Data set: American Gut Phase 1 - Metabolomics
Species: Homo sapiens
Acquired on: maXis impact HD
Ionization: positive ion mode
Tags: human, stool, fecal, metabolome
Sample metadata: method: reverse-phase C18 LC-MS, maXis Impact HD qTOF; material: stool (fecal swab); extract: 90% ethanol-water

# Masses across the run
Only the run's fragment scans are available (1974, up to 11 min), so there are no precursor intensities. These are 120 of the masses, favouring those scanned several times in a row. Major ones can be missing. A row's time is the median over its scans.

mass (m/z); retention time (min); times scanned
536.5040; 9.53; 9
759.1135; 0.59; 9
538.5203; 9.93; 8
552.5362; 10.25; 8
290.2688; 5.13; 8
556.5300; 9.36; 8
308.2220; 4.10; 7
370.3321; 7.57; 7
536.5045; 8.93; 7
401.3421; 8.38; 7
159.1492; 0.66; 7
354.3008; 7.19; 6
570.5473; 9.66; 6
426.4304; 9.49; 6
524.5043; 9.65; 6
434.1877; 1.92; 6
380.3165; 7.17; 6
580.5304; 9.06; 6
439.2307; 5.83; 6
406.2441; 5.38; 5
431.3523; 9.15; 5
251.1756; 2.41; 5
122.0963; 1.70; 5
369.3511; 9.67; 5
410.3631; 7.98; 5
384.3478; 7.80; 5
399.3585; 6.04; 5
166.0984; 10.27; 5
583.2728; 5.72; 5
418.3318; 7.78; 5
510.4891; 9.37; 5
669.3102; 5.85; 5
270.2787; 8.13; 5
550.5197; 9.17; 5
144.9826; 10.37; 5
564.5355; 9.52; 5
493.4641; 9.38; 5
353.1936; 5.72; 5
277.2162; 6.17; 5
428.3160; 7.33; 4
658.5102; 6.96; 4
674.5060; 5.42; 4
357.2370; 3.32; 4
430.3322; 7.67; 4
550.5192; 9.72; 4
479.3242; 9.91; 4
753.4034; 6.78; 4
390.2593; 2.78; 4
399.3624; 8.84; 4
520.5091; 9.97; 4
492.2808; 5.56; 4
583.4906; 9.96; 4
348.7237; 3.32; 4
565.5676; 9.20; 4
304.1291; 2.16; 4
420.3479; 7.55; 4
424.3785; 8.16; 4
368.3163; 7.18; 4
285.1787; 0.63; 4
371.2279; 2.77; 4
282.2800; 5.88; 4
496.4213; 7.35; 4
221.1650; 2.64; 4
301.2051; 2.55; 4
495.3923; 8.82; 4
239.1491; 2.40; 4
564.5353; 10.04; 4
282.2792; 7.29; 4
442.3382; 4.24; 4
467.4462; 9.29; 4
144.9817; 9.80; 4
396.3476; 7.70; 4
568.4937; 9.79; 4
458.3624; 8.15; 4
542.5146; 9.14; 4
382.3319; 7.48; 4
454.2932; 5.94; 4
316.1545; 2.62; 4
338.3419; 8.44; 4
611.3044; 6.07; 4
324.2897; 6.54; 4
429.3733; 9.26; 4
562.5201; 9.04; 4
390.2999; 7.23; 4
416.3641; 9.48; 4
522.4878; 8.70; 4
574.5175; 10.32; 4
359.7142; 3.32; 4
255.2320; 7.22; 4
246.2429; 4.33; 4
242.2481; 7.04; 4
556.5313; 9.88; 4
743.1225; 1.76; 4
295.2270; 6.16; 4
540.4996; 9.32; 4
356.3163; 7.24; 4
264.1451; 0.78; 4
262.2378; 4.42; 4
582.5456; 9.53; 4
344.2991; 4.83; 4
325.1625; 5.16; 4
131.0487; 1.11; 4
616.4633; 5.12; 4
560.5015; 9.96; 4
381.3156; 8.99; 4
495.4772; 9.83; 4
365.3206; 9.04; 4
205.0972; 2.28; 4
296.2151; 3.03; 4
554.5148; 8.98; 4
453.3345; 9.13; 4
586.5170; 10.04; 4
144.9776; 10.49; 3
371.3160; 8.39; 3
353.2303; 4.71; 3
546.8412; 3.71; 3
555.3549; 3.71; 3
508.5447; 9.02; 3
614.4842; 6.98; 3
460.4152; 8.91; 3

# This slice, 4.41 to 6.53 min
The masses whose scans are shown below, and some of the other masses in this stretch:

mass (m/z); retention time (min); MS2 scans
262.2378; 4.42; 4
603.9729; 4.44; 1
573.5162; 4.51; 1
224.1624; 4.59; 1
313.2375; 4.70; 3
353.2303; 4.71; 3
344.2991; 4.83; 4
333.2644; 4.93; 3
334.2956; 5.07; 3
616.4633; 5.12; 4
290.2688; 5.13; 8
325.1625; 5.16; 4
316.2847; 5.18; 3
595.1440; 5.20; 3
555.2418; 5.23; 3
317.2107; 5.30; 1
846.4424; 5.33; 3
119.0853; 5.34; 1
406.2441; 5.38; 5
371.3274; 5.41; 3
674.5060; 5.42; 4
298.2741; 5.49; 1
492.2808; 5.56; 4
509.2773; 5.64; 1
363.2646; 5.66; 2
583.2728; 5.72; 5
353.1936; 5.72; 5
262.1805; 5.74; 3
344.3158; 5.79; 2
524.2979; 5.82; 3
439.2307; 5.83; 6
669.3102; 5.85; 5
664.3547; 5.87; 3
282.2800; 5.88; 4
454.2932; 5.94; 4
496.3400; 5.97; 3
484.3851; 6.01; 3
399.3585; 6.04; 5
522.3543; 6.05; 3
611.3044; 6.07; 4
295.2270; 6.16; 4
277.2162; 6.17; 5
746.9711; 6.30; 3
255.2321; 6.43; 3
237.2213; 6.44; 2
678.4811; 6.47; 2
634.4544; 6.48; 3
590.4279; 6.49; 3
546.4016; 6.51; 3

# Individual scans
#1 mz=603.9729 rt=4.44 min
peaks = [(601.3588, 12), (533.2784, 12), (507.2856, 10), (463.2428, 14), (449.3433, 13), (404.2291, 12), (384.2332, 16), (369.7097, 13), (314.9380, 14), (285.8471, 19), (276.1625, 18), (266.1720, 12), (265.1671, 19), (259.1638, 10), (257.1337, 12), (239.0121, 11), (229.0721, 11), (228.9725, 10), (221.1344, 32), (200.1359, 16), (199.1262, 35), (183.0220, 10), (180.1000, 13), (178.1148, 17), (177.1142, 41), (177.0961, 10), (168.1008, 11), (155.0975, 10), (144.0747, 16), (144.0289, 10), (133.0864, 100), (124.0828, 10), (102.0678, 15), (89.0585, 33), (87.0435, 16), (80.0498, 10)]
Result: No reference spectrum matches. No confident formula. Fragments with one fitting formula: 133.0864 C6H13O3+, 87.0435 C4H7O2+, 80.0498 C5H6N+. Commonly read as 133.0864 (polyethylene glycol unit), though other structures fit.

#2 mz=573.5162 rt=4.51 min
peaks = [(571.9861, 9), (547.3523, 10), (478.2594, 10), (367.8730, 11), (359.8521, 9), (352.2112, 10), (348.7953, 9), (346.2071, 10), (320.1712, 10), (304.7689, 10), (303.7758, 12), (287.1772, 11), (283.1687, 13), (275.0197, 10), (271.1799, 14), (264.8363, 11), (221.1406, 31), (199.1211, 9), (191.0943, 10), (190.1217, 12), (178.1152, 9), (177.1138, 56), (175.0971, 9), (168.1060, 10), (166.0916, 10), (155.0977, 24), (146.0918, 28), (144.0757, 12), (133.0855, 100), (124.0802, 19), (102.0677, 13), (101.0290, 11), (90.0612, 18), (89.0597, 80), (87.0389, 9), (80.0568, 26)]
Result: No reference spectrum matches. No confident formula. Fragments with one fitting formula: 146.0918 C5H12N3O2+, 133.0855 C6H13O3+, 89.0597 C4H9O2+. Commonly read as 133.0855 (polyethylene glycol unit), 89.0597 (polyethylene glycol unit), though other structures fit.

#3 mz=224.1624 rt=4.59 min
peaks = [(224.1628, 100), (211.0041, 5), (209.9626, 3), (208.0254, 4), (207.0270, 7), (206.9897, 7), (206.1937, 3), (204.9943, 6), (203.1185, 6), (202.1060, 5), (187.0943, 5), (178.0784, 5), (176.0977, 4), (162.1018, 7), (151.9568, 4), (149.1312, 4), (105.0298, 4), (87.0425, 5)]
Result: Ion formula probably C11H23NNaO2+. This ion alone may not settle the call.

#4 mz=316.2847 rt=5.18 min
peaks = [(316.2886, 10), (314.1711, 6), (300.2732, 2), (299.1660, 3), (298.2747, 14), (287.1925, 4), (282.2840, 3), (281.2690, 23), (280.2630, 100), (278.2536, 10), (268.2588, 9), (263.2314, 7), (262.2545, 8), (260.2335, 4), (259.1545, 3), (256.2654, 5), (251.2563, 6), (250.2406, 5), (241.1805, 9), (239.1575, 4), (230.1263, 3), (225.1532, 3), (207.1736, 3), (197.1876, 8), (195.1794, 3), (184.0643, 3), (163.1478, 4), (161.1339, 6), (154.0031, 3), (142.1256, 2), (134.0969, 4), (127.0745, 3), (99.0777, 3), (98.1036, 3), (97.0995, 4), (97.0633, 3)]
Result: Ion formula C18H38NO3+; adduct and structure open. Confidence 0.99.
Fragment ions: 280.2630 C18H34NO+ (2 H2O lost) | 298.2747 C18H36NO2+ (H2O lost)

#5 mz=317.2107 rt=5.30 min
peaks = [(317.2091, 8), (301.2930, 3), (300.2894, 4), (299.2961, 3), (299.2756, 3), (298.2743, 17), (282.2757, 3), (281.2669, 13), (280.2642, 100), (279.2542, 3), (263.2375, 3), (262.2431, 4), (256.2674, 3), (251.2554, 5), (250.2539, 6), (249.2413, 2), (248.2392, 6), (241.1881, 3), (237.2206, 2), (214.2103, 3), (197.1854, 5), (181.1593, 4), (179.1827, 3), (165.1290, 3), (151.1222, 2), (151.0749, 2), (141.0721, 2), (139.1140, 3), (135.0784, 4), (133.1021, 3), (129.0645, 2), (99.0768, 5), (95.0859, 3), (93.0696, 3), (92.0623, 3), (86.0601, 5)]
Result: Ion formula C20H29O3+; adduct and structure open. This scan alone may not settle the call. Some main peaks are unassigned, so the spectrum may be mixed.

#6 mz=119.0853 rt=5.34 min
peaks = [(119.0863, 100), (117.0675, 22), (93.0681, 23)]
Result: Ion formula C9H11+; adduct and structure open. This scan alone may not settle the call.

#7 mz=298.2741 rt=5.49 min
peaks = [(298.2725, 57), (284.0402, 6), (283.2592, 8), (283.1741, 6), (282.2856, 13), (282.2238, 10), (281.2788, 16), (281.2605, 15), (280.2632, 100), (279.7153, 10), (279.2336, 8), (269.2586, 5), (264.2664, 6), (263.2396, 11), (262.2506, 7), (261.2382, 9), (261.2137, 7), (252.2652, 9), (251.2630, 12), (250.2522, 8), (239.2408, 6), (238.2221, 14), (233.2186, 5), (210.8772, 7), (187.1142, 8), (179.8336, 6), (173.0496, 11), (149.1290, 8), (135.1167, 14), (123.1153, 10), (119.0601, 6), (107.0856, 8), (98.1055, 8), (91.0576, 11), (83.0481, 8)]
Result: Ion formula C18H36NO2+; adduct and structure open. Confidence 0.99.
Fragment ions: 83.0481 C5H7O+ | 107.0856 C8H11+ | 135.1167 C10H15+ | 250.2522 C17H32N+ (CH4O2 lost) | 280.2632 C18H34NO+ (H2O lost) | 298.2725 C18H36NO2+ precursor
Candidates for C18H35NO2 [M+H]+, with the chance of each: 0.14 Cassine, CC(=O)CCCCCCCCCCC1CCC(O)C(C)N1 | 0.86 something else

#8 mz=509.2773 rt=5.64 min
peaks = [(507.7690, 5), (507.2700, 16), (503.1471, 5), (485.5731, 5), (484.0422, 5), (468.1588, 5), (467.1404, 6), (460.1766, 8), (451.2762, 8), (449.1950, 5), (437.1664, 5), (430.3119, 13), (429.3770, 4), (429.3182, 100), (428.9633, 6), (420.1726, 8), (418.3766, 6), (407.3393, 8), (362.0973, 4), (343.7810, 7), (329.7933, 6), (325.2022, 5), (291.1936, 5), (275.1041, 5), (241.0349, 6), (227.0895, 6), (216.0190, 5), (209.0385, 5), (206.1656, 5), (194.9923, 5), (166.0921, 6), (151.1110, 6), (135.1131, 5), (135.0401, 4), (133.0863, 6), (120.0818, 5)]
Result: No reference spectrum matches. No confident formula. Fragments with one fitting formula: 135.1131 C5H15N2O2+, 133.0863 C6H13O3+.

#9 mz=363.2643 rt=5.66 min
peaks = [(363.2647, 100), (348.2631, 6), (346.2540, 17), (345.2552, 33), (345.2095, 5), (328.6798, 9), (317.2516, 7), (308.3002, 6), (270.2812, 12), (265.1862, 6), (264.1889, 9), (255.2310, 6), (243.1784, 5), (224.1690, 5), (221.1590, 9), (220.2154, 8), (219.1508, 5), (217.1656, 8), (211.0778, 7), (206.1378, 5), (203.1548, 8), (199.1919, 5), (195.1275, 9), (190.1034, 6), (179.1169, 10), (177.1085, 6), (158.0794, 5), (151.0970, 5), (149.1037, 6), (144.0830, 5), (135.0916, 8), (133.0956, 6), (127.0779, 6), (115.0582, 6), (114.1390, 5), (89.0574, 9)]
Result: Ion formula probably C21H35N2O3+.

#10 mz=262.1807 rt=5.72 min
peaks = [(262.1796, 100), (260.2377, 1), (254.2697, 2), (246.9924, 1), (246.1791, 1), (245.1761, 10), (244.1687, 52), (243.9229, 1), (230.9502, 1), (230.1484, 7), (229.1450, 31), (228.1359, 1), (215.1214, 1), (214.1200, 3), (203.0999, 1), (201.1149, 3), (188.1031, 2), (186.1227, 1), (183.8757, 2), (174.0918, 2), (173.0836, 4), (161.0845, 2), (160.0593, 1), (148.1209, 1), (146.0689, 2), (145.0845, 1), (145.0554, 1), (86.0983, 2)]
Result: C16H24NO2+; most likely C16H23NO2 as [M+H]+. No structure assigned. Confidence 0.93.
Fragment ions: 229.1450 C15H19NO+• | 244.1687 C16H22NO+ (H2O lost) | 245.1761 C16H23NO+• | 262.1796 C16H24NO2+ precursor

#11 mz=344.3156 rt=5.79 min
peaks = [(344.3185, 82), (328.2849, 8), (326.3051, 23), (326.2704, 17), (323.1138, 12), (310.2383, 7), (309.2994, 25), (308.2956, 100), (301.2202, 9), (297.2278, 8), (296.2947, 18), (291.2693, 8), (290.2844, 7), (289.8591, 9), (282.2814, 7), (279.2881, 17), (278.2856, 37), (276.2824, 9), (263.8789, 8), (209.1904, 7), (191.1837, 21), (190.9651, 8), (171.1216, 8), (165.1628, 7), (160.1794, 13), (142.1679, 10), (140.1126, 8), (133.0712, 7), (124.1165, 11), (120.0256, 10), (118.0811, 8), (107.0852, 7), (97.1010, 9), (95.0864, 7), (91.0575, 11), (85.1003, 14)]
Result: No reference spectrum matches. No confident formula. Mass differences fit H2O to 326.3051. Fragments with one fitting formula: 107.0852 C8H11+, 97.1010 C7H13+.

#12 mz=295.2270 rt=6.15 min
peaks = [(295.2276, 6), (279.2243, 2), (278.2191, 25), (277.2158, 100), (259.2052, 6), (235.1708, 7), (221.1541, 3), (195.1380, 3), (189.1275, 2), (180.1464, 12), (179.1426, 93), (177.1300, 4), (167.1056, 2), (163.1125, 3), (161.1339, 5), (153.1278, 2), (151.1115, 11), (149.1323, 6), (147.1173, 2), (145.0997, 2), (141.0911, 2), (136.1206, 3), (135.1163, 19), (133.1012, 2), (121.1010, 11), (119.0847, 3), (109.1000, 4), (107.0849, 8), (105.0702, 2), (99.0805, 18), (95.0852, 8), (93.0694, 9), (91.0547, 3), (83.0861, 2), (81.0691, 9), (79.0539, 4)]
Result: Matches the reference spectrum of FA 18:3;O: C18H30O3, ion [M+H]+. Only the carbons, unsaturation and extra oxygens of the chain are known.
Fragment ions: 81.0691 C6H9+ | 91.0547 C7H7+ | 93.0694 C7H9+ | 95.0852 C7H11+ | 99.0805 C6H11O+ (C12H20O2 lost) | 105.0702 C8H9+ (C10H22O3 lost) | 107.0849 C8H11+ (C10H20O3 lost) | 119.0847 C9H11+ (C9H20O3 lost) | 121.1010 C9H13+ (C9H18O3 lost) | 133.1012 C10H13+ (C8H18O3 lost) | 135.1163 C10H15+ (C8H16O3 lost) | 141.0911 C8H13O2+ (C10H18O lost) | 147.1173 C11H15+ (C7H16O3 lost) | 149.1323 C11H17+ (C7H14O3 lost) | 151.1115 C10H15O+ (C8H16O2 lost) | 153.1278 C10H17O+ (C8H14O2 lost) | 167.1056 C10H15O2+ (C8H16O lost) | 179.1426 C12H19O+ (C6H12O2 lost) | 195.1380 C12H19O2+ (C6H12O lost) | 221.1541 C14H21O2+ (C4H10O lost) | 259.2052 C18H27O+ (2 H2O lost) | 277.2158 C18H29O2+ (H2O lost) | 295.2276 C18H31O3+ precursor

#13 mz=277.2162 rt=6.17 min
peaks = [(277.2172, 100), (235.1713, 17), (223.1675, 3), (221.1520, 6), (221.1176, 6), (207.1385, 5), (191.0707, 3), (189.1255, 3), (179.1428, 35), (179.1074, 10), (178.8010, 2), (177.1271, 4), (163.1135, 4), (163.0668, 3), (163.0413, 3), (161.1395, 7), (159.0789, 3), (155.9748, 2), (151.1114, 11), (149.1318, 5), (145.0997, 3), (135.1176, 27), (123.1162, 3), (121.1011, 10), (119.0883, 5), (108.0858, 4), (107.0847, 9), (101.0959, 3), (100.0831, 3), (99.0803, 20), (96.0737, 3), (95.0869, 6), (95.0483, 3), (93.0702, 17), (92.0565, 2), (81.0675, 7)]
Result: Comes out with scan 12, and together they fit one molecule, C18H30O3, as [M+H]+ there and [M+H-H2O]+ here. So this ion is probably C18H29O2+.
Fragment ions: 93.0702 C7H9+ (C11H20O2 lost) | 95.0483 C6H7O+ (C12H22O lost) | 99.0803 C6H11O+ (C12H18O lost) | 101.0959 C6H13O+ (C12H16O lost) | 107.0847 C8H11+ (C10H18O2 lost) | 121.1011 C9H13+ (C9H16O2 lost) | 123.1162 C9H15+ (C9H14O2 lost) | 135.1176 C10H15+ (C8H14O2 lost) | 149.1318 C11H17+ (C7H12O2 lost) | 151.1114 C10H15O+ (C8H14O lost) | 177.1271 C12H17O+ (C6H12O lost) | 179.1428 C12H19O+ (C6H10O lost) | 207.1385 C13H19O2+ (C5H10 lost) | 277.2172 C18H29O2+ precursor

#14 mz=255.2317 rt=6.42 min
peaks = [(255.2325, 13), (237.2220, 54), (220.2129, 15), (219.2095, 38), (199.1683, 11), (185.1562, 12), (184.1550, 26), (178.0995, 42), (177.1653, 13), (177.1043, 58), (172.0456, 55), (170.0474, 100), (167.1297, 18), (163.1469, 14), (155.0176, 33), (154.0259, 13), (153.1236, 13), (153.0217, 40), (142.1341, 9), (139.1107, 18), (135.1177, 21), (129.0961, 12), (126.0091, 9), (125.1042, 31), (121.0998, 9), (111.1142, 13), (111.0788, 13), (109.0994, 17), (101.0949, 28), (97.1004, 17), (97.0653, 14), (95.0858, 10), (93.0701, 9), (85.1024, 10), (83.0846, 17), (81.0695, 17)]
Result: C16H31O2+; most likely C16H30O2 as [M+H]+. No structure assigned. Some main peaks are unassigned, so the spectrum may be mixed.

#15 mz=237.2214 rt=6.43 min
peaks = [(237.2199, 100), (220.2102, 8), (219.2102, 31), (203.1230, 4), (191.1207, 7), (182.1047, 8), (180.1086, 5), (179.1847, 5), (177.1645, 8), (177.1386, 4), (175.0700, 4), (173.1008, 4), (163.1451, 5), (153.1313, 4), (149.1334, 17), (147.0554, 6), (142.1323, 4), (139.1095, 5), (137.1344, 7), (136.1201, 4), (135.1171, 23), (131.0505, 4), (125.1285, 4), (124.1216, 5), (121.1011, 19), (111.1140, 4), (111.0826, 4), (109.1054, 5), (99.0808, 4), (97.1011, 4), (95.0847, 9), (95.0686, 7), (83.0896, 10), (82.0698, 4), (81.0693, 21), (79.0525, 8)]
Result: Appears at about the same time as scan 14, and the two masses fit one molecule, C16H30O2, as [M+H]+ there and [M+H-H2O]+ here. So this ion is probably C16H29O+.

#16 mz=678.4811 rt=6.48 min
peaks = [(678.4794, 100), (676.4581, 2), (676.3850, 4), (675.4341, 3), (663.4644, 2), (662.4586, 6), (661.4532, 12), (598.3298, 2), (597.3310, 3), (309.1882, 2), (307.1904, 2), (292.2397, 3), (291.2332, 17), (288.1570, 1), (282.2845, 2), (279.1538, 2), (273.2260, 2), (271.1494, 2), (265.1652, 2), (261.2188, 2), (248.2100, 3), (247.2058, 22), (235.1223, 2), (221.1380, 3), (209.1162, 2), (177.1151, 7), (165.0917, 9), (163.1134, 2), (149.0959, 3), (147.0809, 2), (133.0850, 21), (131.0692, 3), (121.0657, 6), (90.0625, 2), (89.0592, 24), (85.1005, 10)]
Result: Ion formula probably C35H68NO11+. Confidence 0.78.
Fragment ions: 85.1005 C6H13+ | 89.0592 C4H9O2+ | 131.0692 C6H11O3+ | 133.0850 C6H13O3+ | 147.0809 C10H11O+ | 149.0959 C10H13O+ | 165.0917 C10H13O2+ | 177.1151 C11H15NO+• | 209.1162 C12H17O3+ | 221.1380 C10H21O5+ | 247.2058 C17H27O+ | 265.1652 C12H25O6+ | 292.2397 C19H32O2+• | 307.1904 C18H27O4+ | 661.4532 C35H65O11+ (NH3 lost) | 678.4794 C35H68NO11+ precursor

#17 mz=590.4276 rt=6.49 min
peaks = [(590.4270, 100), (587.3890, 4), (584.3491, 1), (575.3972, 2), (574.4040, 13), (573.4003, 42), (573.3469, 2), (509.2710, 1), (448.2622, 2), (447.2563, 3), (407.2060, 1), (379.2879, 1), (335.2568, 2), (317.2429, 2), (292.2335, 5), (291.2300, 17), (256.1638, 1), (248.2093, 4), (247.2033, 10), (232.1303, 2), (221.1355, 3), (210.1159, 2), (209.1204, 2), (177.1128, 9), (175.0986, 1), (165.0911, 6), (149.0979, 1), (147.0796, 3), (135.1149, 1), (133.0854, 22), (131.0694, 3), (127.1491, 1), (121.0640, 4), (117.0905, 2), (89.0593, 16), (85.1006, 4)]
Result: C31H60NO9+; most likely C31H56O9 as [M+NH4]+. No structure assigned. Confidence 0.78.
Fragment ions: 85.1006 C6H13+ | 121.0640 C8H9O+ | 131.0694 C6H11O3+ | 147.0796 C10H11O+ | 165.0911 C10H13O2+ | 447.2563 C22H39O9+ (C9H21N lost) | 573.4003 C31H57O9+ (NH3 lost) | 590.4270 C31H60NO9+ precursor
Candidates for C31H56O9 [M+NH4]+, with the chance of each: 0.19 CCCCCCC(C)(C)c1ccc(OCCOCCOCCOCCOCCOCCOCCOCCO)cc1 | 0.18 CCCCCCCCCc1ccc(OCCOCCOCCOCCOCCOCCOCCOCCO)cc1 | 0.63 something else

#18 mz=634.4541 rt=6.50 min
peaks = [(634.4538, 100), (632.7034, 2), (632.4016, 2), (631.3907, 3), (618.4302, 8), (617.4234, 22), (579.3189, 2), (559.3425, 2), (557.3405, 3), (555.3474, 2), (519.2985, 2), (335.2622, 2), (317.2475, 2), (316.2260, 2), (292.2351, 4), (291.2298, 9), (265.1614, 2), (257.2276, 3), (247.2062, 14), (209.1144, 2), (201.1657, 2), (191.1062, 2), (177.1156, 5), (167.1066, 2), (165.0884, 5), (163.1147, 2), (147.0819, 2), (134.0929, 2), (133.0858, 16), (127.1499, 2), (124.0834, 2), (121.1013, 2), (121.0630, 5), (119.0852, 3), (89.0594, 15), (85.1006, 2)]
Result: Tentatively Nonoxynol-9, CCCCCCCCCc1ccc(OCCOCCOCCOCCOCCOCCOCCOCCOCCO)cc1 (C33H60O10, [M+NH4]+). Confidence 0.66.
Fragment ions: 85.1006 C6H13+ | 89.0594 C4H9O2+ | 119.0852 C9H11+ | 121.1013 C9H13+ | 133.0858 C6H13O3+ | 167.1066 C10H15O2+ | 191.1062 C12H15O2+ | 247.2062 C17H27O+ | 316.2260 C20H30NO2+ | 317.2475 C21H33O2+ | 617.4234 C33H61O10+ (NH3 lost)
Candidates for C33H60O10 [M+NH4]+, with the chance of each: 0.66 Nonoxynol-9, CCCCCCCCCc1ccc(OCCOCCOCCOCCOCCOCCOCCOCCOCCO)cc1 | 0.05 CCC(C)CC(C)(CC)c1ccc(OCCOCCOCCOCCOCCOCCOCCOCCOCCO)cc1 | 0.05 CCC(C)CCC(CC)c1ccc(OCCOCCOCCOCCOCCOCCOCCOCCOCCO)cc1 | 0.03 CCCCCCC(C)(C)c1ccc(OCCOCCOCCOCCOCCOCCOCCOCCOCCO)cc1 | 0.21 something else

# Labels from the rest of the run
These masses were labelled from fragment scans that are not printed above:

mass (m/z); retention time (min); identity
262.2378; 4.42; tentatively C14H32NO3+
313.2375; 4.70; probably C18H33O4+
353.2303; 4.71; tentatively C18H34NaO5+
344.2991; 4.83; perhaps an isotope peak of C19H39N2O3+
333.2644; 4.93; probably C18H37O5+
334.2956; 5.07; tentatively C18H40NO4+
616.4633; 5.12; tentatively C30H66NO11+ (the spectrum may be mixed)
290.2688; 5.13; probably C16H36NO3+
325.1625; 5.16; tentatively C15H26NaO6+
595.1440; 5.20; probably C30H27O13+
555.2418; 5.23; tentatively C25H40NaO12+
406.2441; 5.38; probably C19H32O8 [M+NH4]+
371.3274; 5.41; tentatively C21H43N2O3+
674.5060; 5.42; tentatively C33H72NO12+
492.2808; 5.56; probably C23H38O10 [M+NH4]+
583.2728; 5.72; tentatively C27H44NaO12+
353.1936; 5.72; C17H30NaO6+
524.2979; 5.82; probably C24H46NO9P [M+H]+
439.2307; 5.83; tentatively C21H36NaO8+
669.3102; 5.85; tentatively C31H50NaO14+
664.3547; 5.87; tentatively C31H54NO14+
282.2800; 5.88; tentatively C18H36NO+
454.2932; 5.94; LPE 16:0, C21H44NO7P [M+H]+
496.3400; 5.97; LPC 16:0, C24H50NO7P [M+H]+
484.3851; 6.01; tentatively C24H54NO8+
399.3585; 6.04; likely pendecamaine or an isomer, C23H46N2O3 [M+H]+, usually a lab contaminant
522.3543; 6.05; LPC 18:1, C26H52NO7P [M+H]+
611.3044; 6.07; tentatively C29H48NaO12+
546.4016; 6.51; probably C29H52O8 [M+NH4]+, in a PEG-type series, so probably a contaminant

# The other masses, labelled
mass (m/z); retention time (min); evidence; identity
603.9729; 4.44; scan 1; not assigned
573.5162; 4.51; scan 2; not assigned
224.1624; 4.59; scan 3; tentatively C11H23NNaO2+
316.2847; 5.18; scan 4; C18H38NO3+
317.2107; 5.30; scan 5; probably C20H29O3+ (the spectrum may be mixed)
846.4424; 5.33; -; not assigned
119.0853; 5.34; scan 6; probably C9H11+
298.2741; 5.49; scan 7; C18H36NO2+
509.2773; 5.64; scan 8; not assigned
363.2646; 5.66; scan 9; tentatively C21H35N2O3+
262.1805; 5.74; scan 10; probably C16H23NO2 [M+H]+
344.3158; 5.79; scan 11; not assigned
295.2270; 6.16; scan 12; putatively FA 18:3;O, C18H30O3 [M+H]+
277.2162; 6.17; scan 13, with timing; probably [M+H-H2O]+ of the molecule that gives 295.2270 (putatively FA 18:3;O)
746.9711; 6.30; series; likely an ethoxylated polymer, in a series 44.026 Da apart in neutral mass
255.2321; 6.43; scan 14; probably C16H30O2 [M+H]+ (the spectrum may be mixed)
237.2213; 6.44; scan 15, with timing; probably [M+H-H2O]+ of the molecule that gives 255.2321 (C16H30O2)
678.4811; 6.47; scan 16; tentatively C35H68NO11+, in a PEG-type series, so probably a contaminant
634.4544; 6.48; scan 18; tentatively Nonoxynol-9, C33H60O10 [M+NH4]+, usually a lab contaminant
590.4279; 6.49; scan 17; probably C31H56O9 [M+NH4]+, in a PEG-type series, so probably a contaminant

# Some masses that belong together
- At 6.16 min, 2 masses probably come from one molecule, putatively FA 18:3;O (C18H30O3): 295.2270 [M+H]+ and 277.2162 [M+H-H2O]+.
- At 6.43 min, 2 masses probably come from one molecule, C16H30O2: 255.2321 [M+H]+ and 237.2213 [M+H-H2O]+.